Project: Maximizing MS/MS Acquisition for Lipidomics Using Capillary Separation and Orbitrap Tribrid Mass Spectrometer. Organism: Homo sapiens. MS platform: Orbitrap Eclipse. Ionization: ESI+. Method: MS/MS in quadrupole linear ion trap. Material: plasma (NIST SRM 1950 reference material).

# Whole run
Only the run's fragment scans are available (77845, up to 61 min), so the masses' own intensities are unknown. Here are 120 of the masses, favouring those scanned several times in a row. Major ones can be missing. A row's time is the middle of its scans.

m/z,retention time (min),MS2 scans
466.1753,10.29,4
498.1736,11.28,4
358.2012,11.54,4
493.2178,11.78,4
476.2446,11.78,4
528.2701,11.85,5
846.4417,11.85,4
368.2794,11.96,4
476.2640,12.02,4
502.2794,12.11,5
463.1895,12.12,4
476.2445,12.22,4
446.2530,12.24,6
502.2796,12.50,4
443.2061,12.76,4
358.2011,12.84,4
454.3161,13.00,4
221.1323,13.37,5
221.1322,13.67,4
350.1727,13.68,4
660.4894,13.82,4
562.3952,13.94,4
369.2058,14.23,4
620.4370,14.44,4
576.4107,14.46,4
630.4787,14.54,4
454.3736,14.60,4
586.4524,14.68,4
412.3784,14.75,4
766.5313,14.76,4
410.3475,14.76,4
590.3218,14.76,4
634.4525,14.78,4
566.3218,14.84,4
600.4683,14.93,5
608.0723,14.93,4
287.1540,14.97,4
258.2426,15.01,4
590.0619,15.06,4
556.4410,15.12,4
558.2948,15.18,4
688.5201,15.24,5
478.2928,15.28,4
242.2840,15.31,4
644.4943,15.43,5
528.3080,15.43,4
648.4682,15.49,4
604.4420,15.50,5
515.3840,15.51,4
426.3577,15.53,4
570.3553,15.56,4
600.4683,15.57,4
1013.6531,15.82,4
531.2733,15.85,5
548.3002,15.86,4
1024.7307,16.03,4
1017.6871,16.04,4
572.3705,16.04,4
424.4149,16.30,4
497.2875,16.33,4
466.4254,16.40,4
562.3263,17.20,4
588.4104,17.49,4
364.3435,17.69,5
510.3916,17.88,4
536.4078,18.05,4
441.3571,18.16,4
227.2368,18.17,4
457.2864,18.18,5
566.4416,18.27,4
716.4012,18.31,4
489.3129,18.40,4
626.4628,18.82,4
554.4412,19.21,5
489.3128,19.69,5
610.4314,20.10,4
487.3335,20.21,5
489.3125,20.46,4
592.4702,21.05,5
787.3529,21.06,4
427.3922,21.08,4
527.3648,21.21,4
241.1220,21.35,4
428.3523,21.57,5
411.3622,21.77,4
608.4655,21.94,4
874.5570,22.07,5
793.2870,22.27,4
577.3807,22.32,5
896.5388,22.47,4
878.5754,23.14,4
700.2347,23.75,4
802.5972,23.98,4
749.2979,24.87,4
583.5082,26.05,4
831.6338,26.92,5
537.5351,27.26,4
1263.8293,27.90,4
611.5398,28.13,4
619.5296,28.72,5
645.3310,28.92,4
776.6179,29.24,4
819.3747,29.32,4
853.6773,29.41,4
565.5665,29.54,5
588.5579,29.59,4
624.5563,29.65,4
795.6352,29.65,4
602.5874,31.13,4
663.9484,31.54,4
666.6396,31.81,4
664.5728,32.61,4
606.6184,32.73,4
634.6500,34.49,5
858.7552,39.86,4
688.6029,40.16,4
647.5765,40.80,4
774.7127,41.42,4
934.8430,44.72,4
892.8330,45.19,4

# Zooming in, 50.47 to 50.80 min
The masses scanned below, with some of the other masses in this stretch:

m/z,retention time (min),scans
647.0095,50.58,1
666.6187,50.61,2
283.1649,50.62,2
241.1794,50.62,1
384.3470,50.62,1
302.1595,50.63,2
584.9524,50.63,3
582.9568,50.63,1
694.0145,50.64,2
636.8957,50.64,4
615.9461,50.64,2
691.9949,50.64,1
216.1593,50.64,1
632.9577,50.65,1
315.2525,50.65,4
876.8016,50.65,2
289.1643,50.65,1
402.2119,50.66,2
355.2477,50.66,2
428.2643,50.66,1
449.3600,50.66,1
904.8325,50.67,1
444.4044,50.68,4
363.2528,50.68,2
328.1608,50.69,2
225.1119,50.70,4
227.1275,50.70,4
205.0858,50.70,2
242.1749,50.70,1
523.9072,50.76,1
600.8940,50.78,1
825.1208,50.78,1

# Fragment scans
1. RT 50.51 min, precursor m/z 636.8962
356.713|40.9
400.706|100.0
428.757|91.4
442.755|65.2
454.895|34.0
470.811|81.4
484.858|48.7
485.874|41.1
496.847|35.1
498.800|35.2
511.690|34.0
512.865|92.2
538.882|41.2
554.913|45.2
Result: Likely inorganic or metal-containing ion.

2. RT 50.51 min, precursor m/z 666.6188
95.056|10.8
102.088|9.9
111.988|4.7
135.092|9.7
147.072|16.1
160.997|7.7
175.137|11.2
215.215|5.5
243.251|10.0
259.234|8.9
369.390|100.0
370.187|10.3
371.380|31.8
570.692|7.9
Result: Composition C45H80NO2+; not identified further. A better scan would help confirm this. Much of the strong signal is not assigned to this ion.

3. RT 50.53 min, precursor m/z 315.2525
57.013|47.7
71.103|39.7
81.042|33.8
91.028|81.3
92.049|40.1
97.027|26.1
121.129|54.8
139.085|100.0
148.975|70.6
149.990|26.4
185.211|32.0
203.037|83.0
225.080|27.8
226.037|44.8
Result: Ion formula probably C18H35O4+. A better scan would help confirm this. Much of the strong signal is not assigned to this ion.

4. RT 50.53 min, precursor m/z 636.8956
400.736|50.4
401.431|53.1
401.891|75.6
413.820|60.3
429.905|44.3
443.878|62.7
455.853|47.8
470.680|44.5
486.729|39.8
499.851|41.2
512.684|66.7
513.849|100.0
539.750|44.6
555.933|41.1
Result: Likely inorganic or metal-containing ion.

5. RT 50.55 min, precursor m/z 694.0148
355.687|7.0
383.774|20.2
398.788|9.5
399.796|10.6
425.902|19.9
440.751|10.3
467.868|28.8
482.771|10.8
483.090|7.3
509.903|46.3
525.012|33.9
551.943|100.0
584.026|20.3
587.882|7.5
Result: Likely inorganic or metal-containing ion.

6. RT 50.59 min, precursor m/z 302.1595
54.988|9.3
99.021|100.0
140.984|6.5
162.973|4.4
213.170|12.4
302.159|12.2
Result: Ion formula probably C14H24NO6+. A better scan would help confirm this. Much of the strong signal is not assigned to this ion.

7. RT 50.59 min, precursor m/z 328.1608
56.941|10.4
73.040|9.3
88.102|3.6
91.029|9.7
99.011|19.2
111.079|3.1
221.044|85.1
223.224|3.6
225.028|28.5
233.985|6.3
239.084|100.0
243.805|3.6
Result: Not annotated.

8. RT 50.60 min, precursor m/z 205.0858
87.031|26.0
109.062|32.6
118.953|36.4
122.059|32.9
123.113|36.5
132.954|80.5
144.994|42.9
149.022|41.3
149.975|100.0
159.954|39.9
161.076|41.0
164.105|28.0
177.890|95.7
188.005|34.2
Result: Losses from the precursor: C4H8 to 149.022.

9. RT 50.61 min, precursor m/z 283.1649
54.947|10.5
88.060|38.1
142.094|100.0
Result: Ion formula probably C14H23N2O4+. A better scan would help confirm this.

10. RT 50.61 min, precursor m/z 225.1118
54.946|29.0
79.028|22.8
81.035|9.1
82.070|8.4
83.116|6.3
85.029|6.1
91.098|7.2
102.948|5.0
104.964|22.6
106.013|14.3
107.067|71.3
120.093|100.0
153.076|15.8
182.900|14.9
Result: Composition C12H17O4+; not identified further. A better scan would help confirm this. Much of the strong signal is not assigned to this ion.

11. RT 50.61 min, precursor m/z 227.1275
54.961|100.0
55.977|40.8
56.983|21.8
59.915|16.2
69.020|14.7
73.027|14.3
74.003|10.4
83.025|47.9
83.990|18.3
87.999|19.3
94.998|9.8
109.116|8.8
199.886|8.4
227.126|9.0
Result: Ion formula probably C12H19O4+. A better scan would help confirm this. Much of the strong signal is not assigned to this ion.

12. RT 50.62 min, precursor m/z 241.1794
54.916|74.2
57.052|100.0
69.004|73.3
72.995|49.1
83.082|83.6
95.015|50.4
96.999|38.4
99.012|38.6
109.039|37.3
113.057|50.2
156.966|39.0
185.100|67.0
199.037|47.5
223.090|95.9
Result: Not annotated.

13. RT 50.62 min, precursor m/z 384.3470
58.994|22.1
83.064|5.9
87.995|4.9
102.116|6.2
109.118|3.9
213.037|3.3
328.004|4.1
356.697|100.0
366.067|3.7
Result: Ion formula probably C23H46NO3+. Much of the strong signal is not assigned to this ion.

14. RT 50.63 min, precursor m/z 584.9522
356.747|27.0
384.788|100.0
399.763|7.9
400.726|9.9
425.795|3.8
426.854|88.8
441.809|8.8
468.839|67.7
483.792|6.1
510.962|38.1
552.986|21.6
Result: Likely inorganic or metal-containing ion.

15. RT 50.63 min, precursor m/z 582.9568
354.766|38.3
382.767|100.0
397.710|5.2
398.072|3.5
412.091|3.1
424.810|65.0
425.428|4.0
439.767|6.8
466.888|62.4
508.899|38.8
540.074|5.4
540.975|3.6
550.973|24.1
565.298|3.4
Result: Likely inorganic or metal-containing ion.

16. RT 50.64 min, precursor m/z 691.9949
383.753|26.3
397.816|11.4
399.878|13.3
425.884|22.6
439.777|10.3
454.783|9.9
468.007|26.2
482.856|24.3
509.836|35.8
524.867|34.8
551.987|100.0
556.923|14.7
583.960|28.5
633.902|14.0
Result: Likely inorganic or metal-containing ion.

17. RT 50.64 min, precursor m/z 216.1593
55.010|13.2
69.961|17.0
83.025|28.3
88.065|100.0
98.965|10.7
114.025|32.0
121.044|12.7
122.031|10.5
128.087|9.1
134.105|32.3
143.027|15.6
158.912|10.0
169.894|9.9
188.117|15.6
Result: Ion formula probably C11H22NO3+. Much of the strong signal is not assigned to this ion.

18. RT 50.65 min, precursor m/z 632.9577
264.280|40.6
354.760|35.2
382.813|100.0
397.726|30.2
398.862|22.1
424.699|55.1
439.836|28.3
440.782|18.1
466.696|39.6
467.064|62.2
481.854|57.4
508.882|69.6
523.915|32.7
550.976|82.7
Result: Likely inorganic or metal-containing ion.

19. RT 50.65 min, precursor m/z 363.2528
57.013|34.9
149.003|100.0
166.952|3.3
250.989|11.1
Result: Composition C22H35O4+; not identified further. A better scan would help confirm this. Much of the strong signal is not assigned to this ion.

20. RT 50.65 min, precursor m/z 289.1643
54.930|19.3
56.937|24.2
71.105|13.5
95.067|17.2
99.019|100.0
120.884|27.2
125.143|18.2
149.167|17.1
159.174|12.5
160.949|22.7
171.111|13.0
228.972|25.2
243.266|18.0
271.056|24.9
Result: Not annotated.

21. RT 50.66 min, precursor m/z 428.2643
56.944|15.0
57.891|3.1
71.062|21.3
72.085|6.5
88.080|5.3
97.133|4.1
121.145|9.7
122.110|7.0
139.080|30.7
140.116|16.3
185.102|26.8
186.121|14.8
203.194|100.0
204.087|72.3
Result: Ion formula probably C22H38NO7+. Much of the strong signal is not assigned to this ion.

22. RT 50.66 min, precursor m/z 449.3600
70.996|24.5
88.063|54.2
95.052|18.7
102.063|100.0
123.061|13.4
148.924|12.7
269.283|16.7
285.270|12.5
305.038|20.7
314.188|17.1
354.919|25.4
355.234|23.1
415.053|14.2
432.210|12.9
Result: Ion formula probably C26H50NaO4+. This ion alone may not settle the call. Much of the strong signal is not assigned to this ion.

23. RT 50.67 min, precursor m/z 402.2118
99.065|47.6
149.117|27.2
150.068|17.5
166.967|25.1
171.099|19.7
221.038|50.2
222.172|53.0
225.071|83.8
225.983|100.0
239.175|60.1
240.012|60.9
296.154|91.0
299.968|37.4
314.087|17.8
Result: Likely siloxane background ion. A better scan would help confirm this.

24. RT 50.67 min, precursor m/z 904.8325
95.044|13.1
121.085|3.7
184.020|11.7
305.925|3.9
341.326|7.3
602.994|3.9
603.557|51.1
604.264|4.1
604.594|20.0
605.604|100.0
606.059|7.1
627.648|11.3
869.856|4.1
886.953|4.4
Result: Ion formula probably C57H110NO6+.

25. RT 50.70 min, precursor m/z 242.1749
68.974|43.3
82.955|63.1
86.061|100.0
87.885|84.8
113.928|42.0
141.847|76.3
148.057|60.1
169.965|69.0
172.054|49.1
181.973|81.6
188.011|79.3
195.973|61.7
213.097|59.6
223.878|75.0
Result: No annotation.

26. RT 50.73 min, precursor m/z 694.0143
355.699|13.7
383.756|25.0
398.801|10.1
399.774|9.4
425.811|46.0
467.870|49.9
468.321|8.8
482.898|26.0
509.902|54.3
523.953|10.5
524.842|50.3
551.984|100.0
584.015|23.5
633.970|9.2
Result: Likely inorganic or metal-containing ion.

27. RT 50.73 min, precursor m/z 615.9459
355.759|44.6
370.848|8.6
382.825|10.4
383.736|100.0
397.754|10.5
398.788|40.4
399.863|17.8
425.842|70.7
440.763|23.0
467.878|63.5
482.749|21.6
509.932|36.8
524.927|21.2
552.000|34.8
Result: Likely inorganic or metal-containing ion.

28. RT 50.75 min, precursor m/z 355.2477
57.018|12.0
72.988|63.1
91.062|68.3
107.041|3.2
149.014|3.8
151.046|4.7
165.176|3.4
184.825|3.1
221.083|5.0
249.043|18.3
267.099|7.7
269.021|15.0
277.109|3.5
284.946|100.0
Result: Likely siloxane background ion. A better scan would help confirm this.

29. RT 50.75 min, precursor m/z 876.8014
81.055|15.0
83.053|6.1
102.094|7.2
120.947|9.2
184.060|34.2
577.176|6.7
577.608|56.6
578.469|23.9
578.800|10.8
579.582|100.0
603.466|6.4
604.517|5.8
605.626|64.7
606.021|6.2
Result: Ion formula probably C55H106NO6+.

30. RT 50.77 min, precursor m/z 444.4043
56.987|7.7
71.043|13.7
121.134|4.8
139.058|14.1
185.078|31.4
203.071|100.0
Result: Composition C26H54NO4+; not identified further. A better scan would help confirm this.

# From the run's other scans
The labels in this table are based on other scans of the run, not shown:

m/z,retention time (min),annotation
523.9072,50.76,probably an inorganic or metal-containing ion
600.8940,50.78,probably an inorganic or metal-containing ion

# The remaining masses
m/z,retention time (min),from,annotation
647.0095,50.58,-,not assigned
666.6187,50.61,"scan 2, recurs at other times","probably C45H80NO2+ (the spectrum may be mixed) (perhaps background, or a peak's tail)"
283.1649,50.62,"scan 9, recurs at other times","tentatively C14H23N2O4+ (perhaps background, or a peak's tail)"
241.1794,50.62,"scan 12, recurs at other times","not assigned (perhaps background, or a peak's tail)"
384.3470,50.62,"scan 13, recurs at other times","tentatively C23H46NO3+ (the spectrum may be mixed) (perhaps background, or a peak's tail)"
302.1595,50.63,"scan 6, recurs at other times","tentatively C14H24NO6+ (the spectrum may be mixed) (perhaps background, or a peak's tail)"
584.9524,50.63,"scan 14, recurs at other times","probably an inorganic or metal-containing ion (perhaps background, or a peak's tail)"
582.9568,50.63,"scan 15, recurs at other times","probably an inorganic or metal-containing ion (perhaps background, or a peak's tail)"
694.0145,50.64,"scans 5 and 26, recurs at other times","probably an inorganic or metal-containing ion (perhaps background, or a peak's tail)"
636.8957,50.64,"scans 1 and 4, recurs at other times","probably an inorganic or metal-containing ion (perhaps background, or a peak's tail)"
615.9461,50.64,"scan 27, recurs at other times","probably an inorganic or metal-containing ion (perhaps background, or a peak's tail)"
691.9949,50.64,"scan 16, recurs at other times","probably an inorganic or metal-containing ion (perhaps background, or a peak's tail)"
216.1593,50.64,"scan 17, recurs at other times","tentatively C11H22NO3+ (the spectrum may be mixed) (perhaps background, or a peak's tail)"
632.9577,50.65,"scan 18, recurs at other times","probably an inorganic or metal-containing ion (perhaps background, or a peak's tail)"
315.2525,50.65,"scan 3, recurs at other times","tentatively C18H35O4+ (the spectrum may be mixed) (perhaps background, or a peak's tail)"
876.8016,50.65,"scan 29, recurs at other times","tentatively C55H106NO6+ (perhaps background, or a peak's tail)"
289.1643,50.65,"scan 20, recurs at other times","not assigned (perhaps background, or a peak's tail)"
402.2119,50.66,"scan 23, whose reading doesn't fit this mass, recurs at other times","not assigned (perhaps background, or a peak's tail)"
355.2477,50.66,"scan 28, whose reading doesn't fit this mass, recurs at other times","not assigned (perhaps background, or a peak's tail)"
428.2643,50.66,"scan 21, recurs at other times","tentatively C22H38NO7+ (the spectrum may be mixed) (perhaps background, or a peak's tail)"
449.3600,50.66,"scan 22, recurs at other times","tentatively C26H50NaO4+ (the spectrum may be mixed) (perhaps background, or a peak's tail)"
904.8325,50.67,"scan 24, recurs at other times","tentatively C57H110NO6+ (perhaps background, or a peak's tail)"
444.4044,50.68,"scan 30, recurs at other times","probably C26H54NO4+ (perhaps background, or a peak's tail)"
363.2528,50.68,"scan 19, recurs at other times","probably C22H35O4+ (the spectrum may be mixed) (perhaps background, or a peak's tail)"
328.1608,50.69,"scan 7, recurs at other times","not assigned (perhaps background, or a peak's tail)"
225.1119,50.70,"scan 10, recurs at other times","probably C12H17O4+ (the spectrum may be mixed) (perhaps background, or a peak's tail)"
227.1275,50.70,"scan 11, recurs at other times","tentatively C12H19O4+ (the spectrum may be mixed) (perhaps background, or a peak's tail)"
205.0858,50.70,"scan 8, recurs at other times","not assigned (perhaps background, or a peak's tail)"
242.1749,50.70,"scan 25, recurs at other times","not assigned (perhaps background, or a peak's tail)"
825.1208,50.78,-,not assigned